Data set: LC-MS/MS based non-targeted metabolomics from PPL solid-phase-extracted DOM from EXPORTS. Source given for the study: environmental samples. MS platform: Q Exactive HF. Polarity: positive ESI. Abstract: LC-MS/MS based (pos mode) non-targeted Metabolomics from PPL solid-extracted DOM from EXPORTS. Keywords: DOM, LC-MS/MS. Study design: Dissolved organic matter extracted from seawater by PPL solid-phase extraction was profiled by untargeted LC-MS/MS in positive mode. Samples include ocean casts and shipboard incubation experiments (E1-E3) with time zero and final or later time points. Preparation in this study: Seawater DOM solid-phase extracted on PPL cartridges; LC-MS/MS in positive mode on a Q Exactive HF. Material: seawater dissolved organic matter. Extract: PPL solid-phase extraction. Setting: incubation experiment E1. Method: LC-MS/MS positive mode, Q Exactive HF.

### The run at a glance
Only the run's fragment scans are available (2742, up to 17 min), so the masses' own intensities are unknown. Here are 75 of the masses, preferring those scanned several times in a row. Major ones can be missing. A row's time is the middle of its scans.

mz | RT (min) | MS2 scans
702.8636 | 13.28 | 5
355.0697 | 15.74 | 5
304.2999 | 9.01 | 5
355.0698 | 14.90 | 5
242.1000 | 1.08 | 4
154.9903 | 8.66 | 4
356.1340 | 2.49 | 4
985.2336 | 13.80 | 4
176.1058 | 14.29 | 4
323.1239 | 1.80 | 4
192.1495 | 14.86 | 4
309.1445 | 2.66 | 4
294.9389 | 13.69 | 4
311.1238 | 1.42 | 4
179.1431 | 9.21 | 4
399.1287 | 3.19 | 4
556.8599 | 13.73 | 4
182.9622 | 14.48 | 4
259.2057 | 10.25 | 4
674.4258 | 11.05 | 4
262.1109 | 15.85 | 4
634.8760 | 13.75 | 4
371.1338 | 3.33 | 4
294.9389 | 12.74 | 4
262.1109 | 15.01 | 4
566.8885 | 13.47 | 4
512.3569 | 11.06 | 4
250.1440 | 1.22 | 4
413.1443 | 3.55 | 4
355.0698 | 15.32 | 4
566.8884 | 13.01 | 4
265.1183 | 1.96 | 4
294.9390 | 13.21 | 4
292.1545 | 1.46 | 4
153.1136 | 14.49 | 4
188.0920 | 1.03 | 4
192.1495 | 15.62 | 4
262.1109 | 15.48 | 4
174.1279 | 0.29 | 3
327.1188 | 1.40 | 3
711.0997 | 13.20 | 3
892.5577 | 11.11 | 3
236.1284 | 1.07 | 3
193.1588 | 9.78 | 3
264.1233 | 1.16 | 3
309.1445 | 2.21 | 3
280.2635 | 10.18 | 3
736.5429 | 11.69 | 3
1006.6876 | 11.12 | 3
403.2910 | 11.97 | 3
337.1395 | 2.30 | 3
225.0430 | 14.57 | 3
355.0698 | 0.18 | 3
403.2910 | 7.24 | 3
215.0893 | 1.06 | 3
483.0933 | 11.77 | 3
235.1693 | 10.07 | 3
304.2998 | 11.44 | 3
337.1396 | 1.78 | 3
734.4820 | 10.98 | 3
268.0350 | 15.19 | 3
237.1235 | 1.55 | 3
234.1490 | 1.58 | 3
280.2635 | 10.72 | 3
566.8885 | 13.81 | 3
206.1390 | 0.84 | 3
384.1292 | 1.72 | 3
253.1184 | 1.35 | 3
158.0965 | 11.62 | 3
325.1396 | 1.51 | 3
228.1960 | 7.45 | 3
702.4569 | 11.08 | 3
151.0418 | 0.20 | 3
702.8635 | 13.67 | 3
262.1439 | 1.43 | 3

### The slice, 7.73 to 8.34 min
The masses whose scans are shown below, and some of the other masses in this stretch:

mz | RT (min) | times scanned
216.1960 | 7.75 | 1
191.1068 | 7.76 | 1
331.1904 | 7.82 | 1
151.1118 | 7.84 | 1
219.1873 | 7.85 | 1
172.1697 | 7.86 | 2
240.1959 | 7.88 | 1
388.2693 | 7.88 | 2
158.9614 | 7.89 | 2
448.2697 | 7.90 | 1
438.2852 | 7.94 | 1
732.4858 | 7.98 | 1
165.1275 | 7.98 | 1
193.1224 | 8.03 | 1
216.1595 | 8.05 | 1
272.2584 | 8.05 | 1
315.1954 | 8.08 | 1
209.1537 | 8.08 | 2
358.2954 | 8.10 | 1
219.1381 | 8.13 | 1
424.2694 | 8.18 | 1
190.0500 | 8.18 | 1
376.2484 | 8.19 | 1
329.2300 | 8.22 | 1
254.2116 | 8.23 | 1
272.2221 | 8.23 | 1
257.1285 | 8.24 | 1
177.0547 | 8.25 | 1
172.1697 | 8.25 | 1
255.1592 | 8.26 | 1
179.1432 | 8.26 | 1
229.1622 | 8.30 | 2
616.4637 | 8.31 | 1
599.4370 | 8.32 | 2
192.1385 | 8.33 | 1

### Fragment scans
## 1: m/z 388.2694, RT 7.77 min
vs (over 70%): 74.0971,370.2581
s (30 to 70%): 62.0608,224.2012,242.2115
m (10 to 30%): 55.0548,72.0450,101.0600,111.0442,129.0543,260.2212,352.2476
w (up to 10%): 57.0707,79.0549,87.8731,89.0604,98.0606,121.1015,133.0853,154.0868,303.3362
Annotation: Likely formula C20H37NO6 ([M+H]+, ion C20H38NO6+). (p = 0.72).
Annotated peaks: 55.0548 C4H7+; 57.0707 C4H9+; 62.0608 C2H8NO+; 72.0450 C3H6NO+; 74.0971 C4H12N+; 79.0549 C6H7+; 89.0604 C4H9O2+; 98.0606 C5H8NO+; 101.0600 C5H9O2+; 111.0442 C6H7O2+; 121.1015 C9H13+; 129.0543 C6H9O3+; 154.0868 C8H12NO2+; 224.2012 C14H26NO+ (loss of C6H12O5); 242.2115 C14H28NO2+ (loss of C6H10O4)
Structure candidates for C20H37NO6 [M+H]+, most likely first: O=C(O)CCCCC(=O)OCCCCCCCCCCCC(=O)NCCO (in silico) 0.10; none of these 0.90

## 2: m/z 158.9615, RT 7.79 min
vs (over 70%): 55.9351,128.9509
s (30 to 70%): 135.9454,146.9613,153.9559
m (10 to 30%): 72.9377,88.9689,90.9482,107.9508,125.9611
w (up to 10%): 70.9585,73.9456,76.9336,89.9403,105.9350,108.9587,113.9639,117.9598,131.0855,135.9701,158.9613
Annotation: Reads as salt cluster ion. (p = 0.80)

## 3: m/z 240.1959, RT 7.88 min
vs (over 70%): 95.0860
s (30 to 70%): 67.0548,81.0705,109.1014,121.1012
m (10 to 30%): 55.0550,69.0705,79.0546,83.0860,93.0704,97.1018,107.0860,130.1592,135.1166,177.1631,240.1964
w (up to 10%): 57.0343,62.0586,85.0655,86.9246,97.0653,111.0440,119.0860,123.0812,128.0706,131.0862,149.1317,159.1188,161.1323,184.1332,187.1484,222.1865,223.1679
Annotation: Ion formula C14H26NO2+; adduct and structure open. (p = 0.99).
Annotated peaks: 55.0550 C4H7+ (loss of C10H19NO2); 57.0343 C3H5O+ (loss of C11H21NO); 67.0548 C5H7+ (loss of C9H19NO2); 69.0705 C5H9+ (loss of C9H17NO2); 79.0546 C6H7+ (loss of C8H19NO2); 81.0705 C6H9+ (loss of C8H17NO2); 83.0860 C6H11+ (loss of C8H15NO2); 85.0655 C5H9O+ (loss of C9H17NO); 93.0704 C7H9+ (loss of C7H17NO2); 95.0860 C7H11+ (loss of C7H15NO2); 97.0653 C6H9O+ (loss of C8H17NO); 97.1018 C7H13+ (loss of C7H13NO2); 107.0860 C8H11+ (loss of C6H15NO2); 109.1014 C8H13+ (loss of C6H13NO2); 111.0440 C6H7O2+ (loss of C8H19N); 119.0860 C9H11+; 121.1012 C9H13+ (loss of C5H13NO2); 123.0812 C8H11O+ (loss of C6H15NO); 131.0862 C10H11+; 135.1166 C10H15+ (loss of C4H11NO2); 161.1323 C12H17+; 184.1332 C10H18NO2+ (loss of C4H8); 187.1484 C14H19+ (loss of 2 H2O + NH3); 222.1865 C14H24NO+ (loss of H2O); 240.1964 precursor

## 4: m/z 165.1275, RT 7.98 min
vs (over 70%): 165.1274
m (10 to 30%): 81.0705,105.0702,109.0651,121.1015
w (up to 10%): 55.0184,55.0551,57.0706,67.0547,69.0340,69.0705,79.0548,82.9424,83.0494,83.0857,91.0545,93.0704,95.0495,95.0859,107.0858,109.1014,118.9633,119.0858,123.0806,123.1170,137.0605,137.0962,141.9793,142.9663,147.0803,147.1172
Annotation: Ion formula C11H17O+; adduct and structure open. (p = 1.00).
Annotated peaks: 55.0551 C4H7+ (loss of C7H10O); 67.0547 C5H7+ (loss of C6H10O); 69.0340 C4H5O+ (loss of C7H12); 69.0705 C5H9+ (loss of C6H8O); 79.0548 C6H7+ (loss of C5H10O); 81.0705 C6H9+ (loss of C5H8O); 83.0494 C5H7O+ (loss of C6H10); 83.0857 C6H11+ (loss of C5H6O); 91.0545 C7H7+ (loss of C4H10O); 93.0704 C7H9+ (loss of C4H8O); 95.0495 C6H7O+ (loss of C5H10); 95.0859 C7H11+ (loss of C4H6O); 105.0702 C8H9+ (loss of C3H8O); 107.0858 C8H11+ (loss of C3H6O); 109.0651 C7H9O+ (loss of C4H8); 109.1014 C8H13+ (loss of C3H4O); 119.0858 C9H11+ (loss of C2H6O); 121.1015 C9H13+ (loss of C2H4O); 123.0806 C8H11O+ (loss of C3H6); 123.1170 C9H15+ (loss of C2H2O); 137.0962 C9H13O+ (loss of C2H4); 147.1172 C11H15+ (loss of H2O); 165.1274 precursor

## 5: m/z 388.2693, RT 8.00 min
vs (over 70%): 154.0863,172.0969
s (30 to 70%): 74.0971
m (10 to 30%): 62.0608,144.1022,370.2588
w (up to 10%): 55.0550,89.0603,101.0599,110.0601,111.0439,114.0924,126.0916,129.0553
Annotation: Best ion formula, uncertain: C20H38NO6+. (p = 0.85).
Annotated peaks: 55.0550 C4H7+; 62.0608 C2H8NO+; 74.0971 C4H12N+; 89.0603 C4H9O2+; 101.0599 C5H9O2+; 111.0439 C6H7O2+; 114.0924 C6H12NO+; 126.0916 C7H12NO+; 144.1022 C7H14NO2+; 154.0863 C8H12NO2+; 172.0969 C8H14NO3+; 370.2588 C20H36NO5+ (loss of H2O)

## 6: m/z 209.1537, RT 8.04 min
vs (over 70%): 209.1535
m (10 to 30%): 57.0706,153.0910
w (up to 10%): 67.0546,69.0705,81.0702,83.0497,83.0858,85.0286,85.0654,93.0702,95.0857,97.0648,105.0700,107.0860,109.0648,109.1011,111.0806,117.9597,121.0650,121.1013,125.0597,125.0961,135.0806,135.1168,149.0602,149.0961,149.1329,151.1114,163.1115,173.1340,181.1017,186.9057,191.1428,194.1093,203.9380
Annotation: Ion formula C13H21O2+; adduct and structure open. (p = 1.00).
Annotated peaks: 57.0706 C4H9+ (loss of C9H12O2); 67.0546 C5H7+ (loss of C8H14O2); 69.0705 C5H9+ (loss of C8H12O2); 81.0702 C6H9+ (loss of C7H12O2); 83.0497 C5H7O+ (loss of C8H14O); 83.0858 C6H11+ (loss of C7H10O2); 85.0286 C4H5O2+ (loss of C9H16); 85.0654 C5H9O+ (loss of C8H12O); 93.0702 C7H9+ (loss of C6H12O2); 95.0857 C7H11+ (loss of C6H10O2); 97.0648 C6H9O+ (loss of C7H12O); 105.0700 C8H9+ (loss of C5H12O2); 107.0860 C8H11+ (loss of C5H10O2); 109.0648 C7H9O+ (loss of C6H12O); 109.1011 C8H13+ (loss of C5H8O2); 111.0806 C7H11O+ (loss of C6H10O); 121.0650 C8H9O+ (loss of C5H12O); 121.1013 C9H13+ (loss of C4H8O2); 125.0597 C7H9O2+ (loss of C6H12); 125.0961 C8H13O+ (loss of C5H8O); 135.0806 C9H11O+ (loss of C4H10O); 135.1168 C10H15+ (loss of C3H6O2); 149.0961 C10H13O+ (loss of C3H8O); 149.1329 C11H17+ (loss of C2H4O2); 151.1114 C10H15O+ (loss of C3H6O); 153.0910 C9H13O2+ (loss of C4H8); 163.1115 C11H15O+ (loss of C2H6O); 173.1340 C13H17+ (loss of 2 H2O); 191.1428 C13H19O+ (loss of H2O); 209.1535 precursor

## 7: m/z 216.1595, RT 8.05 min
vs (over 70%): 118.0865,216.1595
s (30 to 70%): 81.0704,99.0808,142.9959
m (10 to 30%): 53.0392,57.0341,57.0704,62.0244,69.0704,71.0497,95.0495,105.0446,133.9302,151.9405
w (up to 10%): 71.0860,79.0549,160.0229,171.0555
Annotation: Likely formula C11H21NO3 ([M+H]+, ion C11H22NO3+). (p = 0.97).
Annotated peaks: 53.0392 C4H5+ (loss of C7H17NO3); 57.0341 C3H5O+ (loss of C8H17NO2); 57.0704 C4H9+ (loss of C7H13NO3); 62.0244 CH4NO2+ (loss of C10H18O); 69.0704 C5H9+ (loss of C6H13NO3); 71.0497 C4H7O+ (loss of C7H15NO2); 71.0860 C5H11+ (loss of C6H11NO3); 79.0549 C6H7+; 81.0704 C6H9+ (loss of C5H13NO3); 95.0495 C6H7O+; 99.0808 C6H11O+ (loss of C5H11NO2); 118.0865 C5H12NO2+ (loss of C6H10O); 216.1595 precursor
Structure candidates for C11H21NO3 [M+H]+, most likely first: (3-ethyloxetan-3-yl)methyl N-butylcarbamate, CCCCNC(=O)OCC1(CC)COC1 0.31; none of these 0.69

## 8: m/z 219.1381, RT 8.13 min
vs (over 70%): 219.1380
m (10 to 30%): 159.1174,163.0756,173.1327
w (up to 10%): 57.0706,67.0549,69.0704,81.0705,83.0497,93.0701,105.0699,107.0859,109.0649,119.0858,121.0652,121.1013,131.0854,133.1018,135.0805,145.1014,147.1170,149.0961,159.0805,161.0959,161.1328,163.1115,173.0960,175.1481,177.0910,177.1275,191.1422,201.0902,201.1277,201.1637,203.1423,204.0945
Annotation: Ion formula C14H19O2+; adduct and structure open. (p = 1.00).
Annotated peaks: 57.0706 C4H9+ (loss of C10H10O2); 67.0549 C5H7+ (loss of C9H12O2); 69.0704 C5H9+ (loss of C9H10O2); 81.0705 C6H9+ (loss of C8H10O2); 83.0497 C5H7O+ (loss of C9H12O); 93.0701 C7H9+ (loss of C7H10O2); 105.0699 C8H9+ (loss of C6H10O2); 107.0859 C8H11+ (loss of C6H8O2); 109.0649 C7H9O+ (loss of C7H10O); 119.0858 C9H11+ (loss of C5H8O2); 121.0652 C8H9O+ (loss of C6H10O); 121.1013 C9H13+ (loss of C5H6O2); 131.0854 C10H11+ (loss of C4H8O2); 133.1018 C10H13+ (loss of C4H6O2); 135.0805 C9H11O+ (loss of C5H8O); 145.1014 C11H13+ (loss of C3H6O2); 147.1170 C11H15+ (loss of C3H4O2); 149.0961 C10H13O+ (loss of C4H6O); 159.0805 C11H11O+ (loss of C3H8O); 159.1174 C12H15+ (loss of C2H4O2); 161.0959 C11H13O+ (loss of C3H6O); 161.1328 C12H17+ (loss of C2H2O2); 163.0756 C10H11O2+ (loss of C4H8); 163.1115 C11H15O+ (loss of C3H4O); 173.0960 C12H13O+ (loss of C2H6O); 173.1327 C13H17+ (loss of CH2O2); 175.1481 C13H19+ (loss of CO2); 177.0910 C11H13O2+ (loss of C3H6); 177.1275 C12H17O+ (loss of C2H2O); 201.1277 C14H17O+ (loss of H2O); 219.1380 precursor

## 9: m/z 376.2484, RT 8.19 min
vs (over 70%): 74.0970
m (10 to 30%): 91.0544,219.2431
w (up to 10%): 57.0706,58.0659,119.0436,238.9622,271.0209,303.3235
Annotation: Ion formula C22H34NO4+; adduct and structure open. (p = 1.00).
Annotated peaks: 57.0706 C4H9+; 58.0659 C3H8N+; 74.0970 C4H12N+; 91.0544 C7H7+

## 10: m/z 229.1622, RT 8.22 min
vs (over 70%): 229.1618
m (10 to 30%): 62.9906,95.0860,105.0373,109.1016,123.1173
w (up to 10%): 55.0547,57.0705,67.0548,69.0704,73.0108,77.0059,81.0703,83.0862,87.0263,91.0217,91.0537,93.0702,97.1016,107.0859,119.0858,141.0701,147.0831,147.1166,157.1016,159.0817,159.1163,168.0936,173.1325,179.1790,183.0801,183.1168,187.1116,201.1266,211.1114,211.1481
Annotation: Best ion formula, uncertain: C13H25OS+. (p = 0.56).
Annotated peaks: 55.0547 C4H7+ (loss of C9H18OS); 57.0705 C4H9+ (loss of C9H16OS); 62.9906 CH3OS+ (loss of C12H22); 67.0548 C5H7+ (loss of C8H18OS); 69.0704 C5H9+ (loss of C8H16OS); 73.0108 C3H5S+ (loss of C10H20O); 77.0059 C2H5OS+ (loss of C11H20); 81.0703 C6H9+ (loss of C7H16OS); 83.0862 C6H11+ (loss of C7H14OS); 87.0263 C4H7S+ (loss of C9H18O); 91.0217 C3H7OS+ (loss of C10H18); 91.0537 C7H7+; 93.0702 C7H9+; 95.0860 C7H11+ (loss of C6H14OS); 97.1016 C7H13+ (loss of C6H12OS); 105.0373 C4H9OS+ (loss of C9H16); 107.0859 C8H11+; 109.1016 C8H13+ (loss of C5H12OS); 119.0858 C9H11+; 123.1173 C9H15+ (loss of C4H10OS); 147.1166 C11H15+; 179.1790 C13H23+ (loss of H2OS); 229.1618 precursor

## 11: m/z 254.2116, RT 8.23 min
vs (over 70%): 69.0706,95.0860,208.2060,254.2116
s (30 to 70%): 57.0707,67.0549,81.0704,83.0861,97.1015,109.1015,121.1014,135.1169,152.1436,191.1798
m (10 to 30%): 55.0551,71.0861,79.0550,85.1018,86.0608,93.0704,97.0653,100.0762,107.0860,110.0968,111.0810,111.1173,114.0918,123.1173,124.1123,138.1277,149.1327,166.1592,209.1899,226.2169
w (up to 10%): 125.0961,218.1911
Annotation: Ion formula C15H28NO2+; adduct and structure open. (p = 0.99).
Annotated peaks: 55.0551 C4H7+ (loss of C11H21NO2); 57.0707 C4H9+ (loss of C11H19NO2); 67.0549 C5H7+ (loss of C10H21NO2); 69.0706 C5H9+ (loss of C10H19NO2); 71.0861 C5H11+ (loss of C10H17NO2); 79.0550 C6H7+ (loss of C9H21NO2); 81.0704 C6H9+ (loss of C9H19NO2); 83.0861 C6H11+ (loss of C9H17NO2); 85.1018 C6H13+ (loss of C9H15NO2); 86.0608 C4H8NO+ (loss of C11H20O); 93.0704 C7H9+ (loss of C8H19NO2); 95.0860 C7H11+ (loss of C8H17NO2); 97.0653 C6H9O+ (loss of C9H19NO); 97.1015 C7H13+ (loss of C8H15NO2); 100.0762 C5H10NO+ (loss of C10H18O); 107.0860 C8H11+ (loss of C7H17NO2); 109.1015 C8H13+ (loss of C7H15NO2); 110.0968 C7H12N+ (loss of C8H16O2); 111.0810 C7H11O+ (loss of C8H17NO); 111.1173 C8H15+ (loss of C7H13NO2); 114.0918 C6H12NO+ (loss of C9H16O); 121.1014 C9H13+ (loss of C6H15NO2); 123.1173 C9H15+ (loss of C6H13NO2); 124.1123 C8H14N+ (loss of C7H14O2); 125.0961 C8H13O+ (loss of C7H15NO); 135.1169 C10H15+ (loss of C5H13NO2); 138.1277 C9H16N+ (loss of C6H12O2); 149.1327 C11H17+ (loss of C4H11NO2); 152.1436 C10H18N+ (loss of C5H10O2); 166.1592 C11H20N+ (loss of C4H8O2); 191.1798 C14H23+ (loss of CH5NO2); 208.2060 C14H26N+ (loss of CH2O2); 209.1899 C14H25O+ (loss of CH3NO); 218.1911 C15H24N+ (loss of 2 H2O); 226.2169 C14H28NO+ (loss of CO); 254.2116 precursor

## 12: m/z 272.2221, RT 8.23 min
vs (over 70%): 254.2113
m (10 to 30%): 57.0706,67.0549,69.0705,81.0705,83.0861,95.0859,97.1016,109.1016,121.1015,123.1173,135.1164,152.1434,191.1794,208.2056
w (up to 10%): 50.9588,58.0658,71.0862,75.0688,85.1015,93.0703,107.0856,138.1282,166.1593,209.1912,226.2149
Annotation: Likely formula C15H29NO3 ([M+H]+, ion C15H30NO3+). (p = 0.95).
Annotated peaks: 57.0706 C4H9+; 58.0658 C3H8N+; 67.0549 C5H7+; 69.0705 C5H9+; 71.0862 C5H11+; 81.0705 C6H9+ (loss of C9H21NO3); 83.0861 C6H11+ (loss of C9H19NO3); 85.1015 C6H13+ (loss of C9H17NO3); 93.0703 C7H9+; 95.0859 C7H11+ (loss of C8H19NO3); 97.1016 C7H13+ (loss of C8H17NO3); 107.0856 C8H11+; 109.1016 C8H13+ (loss of C7H17NO3); 121.1015 C9H13+; 123.1173 C9H15+ (loss of C6H15NO3); 135.1164 C10H15+; 138.1282 C9H16N+ (loss of C6H14O3); 152.1434 C10H18N+ (loss of C5H12O3); 166.1593 C11H20N+ (loss of C4H10O3); 191.1794 C14H23+; 209.1912 C14H25O+ (loss of CH5NO2); 254.2113 C15H28NO2+ (loss of H2O)
Structure candidates for C15H29NO3 [M+H]+, most likely first: 15-amino-15-oxopentadecanoic acid, NC(=O)CCCCCCCCCCCCCC(=O)O (in silico) 0.16; none of these 0.84

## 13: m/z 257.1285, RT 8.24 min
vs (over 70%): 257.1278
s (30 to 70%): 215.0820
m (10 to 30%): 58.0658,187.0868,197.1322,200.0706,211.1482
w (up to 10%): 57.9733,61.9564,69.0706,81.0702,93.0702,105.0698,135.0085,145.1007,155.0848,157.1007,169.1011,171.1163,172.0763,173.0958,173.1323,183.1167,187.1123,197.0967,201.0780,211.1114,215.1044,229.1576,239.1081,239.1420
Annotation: Ion formula C15H17N2O2+; adduct and structure open. (p = 1.00).
Annotated peaks: 58.0658 C3H8N+ (loss of C12H9NO2); 69.0706 C5H9+ (loss of C10H8N2O2); 81.0702 C6H9+ (loss of C9H8N2O2); 93.0702 C7H9+ (loss of C8H8N2O2); 105.0698 C8H9+ (loss of C7H8N2O2); 145.1007 C11H13+ (loss of C4H4N2O2); 157.1007 C12H13+ (loss of C3H4N2O2); 169.1011 C13H13+ (loss of C2H4N2O2); 171.1163 C13H15+ (loss of C2H2N2O2); 172.0763 C11H10NO+ (loss of C4H7NO); 173.0958 C12H13O+ (loss of C3H4N2O); 173.1323 C13H17+ (loss of C2N2O2); 183.1167 C14H15+ (loss of CH2N2O2); 187.0868 C11H11N2O+ (loss of C4H6O); 187.1123 C13H15O+ (loss of C2H2N2O); 197.0967 C14H13O+ (loss of CH4N2O); 200.0706 C12H10NO2+ (loss of C3H7N); 215.0820 C12H11N2O2+ (loss of C3H6); 257.1278 precursor

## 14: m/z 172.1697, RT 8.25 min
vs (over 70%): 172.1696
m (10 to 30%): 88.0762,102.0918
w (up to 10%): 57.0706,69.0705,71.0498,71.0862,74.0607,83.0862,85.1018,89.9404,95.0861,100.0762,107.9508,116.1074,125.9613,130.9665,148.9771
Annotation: Likely formula C10H21NO ([M+H]+, ion C10H22NO+). (p = 1.00). Likely class: Fatty Acyls.
Annotated peaks: 57.0706 C4H9+ (loss of C6H13NO); 69.0705 C5H9+ (loss of C5H13NO); 71.0498 C4H7O+ (loss of C6H15N); 71.0862 C5H11+ (loss of C5H11NO); 74.0607 C3H8NO+ (loss of C7H14); 85.1018 C6H13+ (loss of C4H9NO); 88.0762 C4H10NO+ (loss of C6H12); 102.0918 C5H12NO+ (loss of C5H10); 116.1074 C6H14NO+ (loss of C4H8); 172.1696 precursor
Structure candidates for C10H21NO [M+H]+, most likely first: Decanamide, CCCCCCCCCC(N)=O 0.49; none of these 0.51

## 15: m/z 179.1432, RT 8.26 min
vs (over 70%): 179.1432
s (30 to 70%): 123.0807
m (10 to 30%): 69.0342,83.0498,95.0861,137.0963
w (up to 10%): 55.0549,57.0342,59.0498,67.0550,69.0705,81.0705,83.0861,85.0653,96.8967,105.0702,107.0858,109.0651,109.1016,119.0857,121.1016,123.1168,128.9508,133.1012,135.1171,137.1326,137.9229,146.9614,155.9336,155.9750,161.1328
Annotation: Likely formula C12H18O ([M+H]+, ion C12H19O+). (p = 0.95).
Annotated peaks: 55.0549 C4H7+ (loss of C8H12O); 67.0550 C5H7+ (loss of C7H12O); 69.0342 C4H5O+ (loss of C8H14); 69.0705 C5H9+ (loss of C7H10O); 81.0705 C6H9+ (loss of C6H10O); 83.0498 C5H7O+ (loss of C7H12); 83.0861 C6H11+ (loss of C6H8O); 95.0861 C7H11+ (loss of C5H8O); 105.0702 C8H9+ (loss of C4H10O); 107.0858 C8H11+ (loss of C4H8O); 109.0651 C7H9O+ (loss of C5H10); 109.1016 C8H13+ (loss of C4H6O); 119.0857 C9H11+ (loss of C3H8O); 121.1016 C9H13+ (loss of C3H6O); 123.0807 C8H11O+ (loss of C4H8); 133.1012 C10H13+ (loss of C2H6O); 137.0963 C9H13O+ (loss of C3H6); 161.1328 C12H17+ (loss of H2O); 179.1432 precursor

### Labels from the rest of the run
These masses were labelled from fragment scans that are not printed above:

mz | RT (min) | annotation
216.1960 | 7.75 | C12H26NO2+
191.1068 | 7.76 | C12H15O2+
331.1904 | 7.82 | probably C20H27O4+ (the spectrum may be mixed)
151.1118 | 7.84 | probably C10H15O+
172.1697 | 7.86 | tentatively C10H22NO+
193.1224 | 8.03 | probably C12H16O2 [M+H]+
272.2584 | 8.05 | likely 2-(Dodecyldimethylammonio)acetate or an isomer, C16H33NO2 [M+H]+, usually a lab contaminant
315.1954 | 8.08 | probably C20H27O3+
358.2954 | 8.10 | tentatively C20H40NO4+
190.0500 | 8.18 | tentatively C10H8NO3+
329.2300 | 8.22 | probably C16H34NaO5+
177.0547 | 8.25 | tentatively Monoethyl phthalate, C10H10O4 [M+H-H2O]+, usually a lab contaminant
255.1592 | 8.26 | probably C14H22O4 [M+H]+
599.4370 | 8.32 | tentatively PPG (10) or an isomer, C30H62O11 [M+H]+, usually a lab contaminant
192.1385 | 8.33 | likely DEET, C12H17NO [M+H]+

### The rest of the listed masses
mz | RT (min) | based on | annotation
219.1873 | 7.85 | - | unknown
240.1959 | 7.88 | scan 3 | C14H26NO2+
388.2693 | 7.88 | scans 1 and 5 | probably C20H37NO6 [M+H]+
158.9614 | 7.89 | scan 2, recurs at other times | probably a salt cluster ion (perhaps background, or a peak's tail)
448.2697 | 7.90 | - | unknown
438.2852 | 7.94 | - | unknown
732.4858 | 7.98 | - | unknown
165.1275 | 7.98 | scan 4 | C11H17O+
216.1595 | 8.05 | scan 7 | probably C11H21NO3 [M+H]+
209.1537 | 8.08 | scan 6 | C13H21O2+
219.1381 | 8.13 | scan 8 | C14H19O2+
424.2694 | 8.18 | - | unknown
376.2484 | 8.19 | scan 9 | C22H34NO4+
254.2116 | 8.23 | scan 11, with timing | probably [M+H-H2O]+ of the molecule that gives 272.2221 (C15H29NO3)
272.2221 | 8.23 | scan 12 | probably C15H29NO3 [M+H]+
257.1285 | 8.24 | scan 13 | C15H17N2O2+
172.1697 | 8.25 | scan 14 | probably C10H21NO [M+H]+
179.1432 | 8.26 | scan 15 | probably C12H18O [M+H]+
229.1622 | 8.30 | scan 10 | tentatively C13H25OS+
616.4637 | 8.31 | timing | probably [M+NH4]+ of the molecule that gives 599.4370 (tentatively PPG (10) or an isomer), usually a lab contaminant

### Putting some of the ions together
- At 8.23 min, 2 masses probably come from one molecule, C15H29NO3: 272.2221 [M+H]+ and 254.2116 [M+H-H2O]+.
- At 8.32 min, 2 masses probably come from one molecule, tentatively PPG (10) or an isomer (C30H62O11), usually a lab contaminant: 599.4370 [M+H]+ and 616.4637 [M+NH4]+.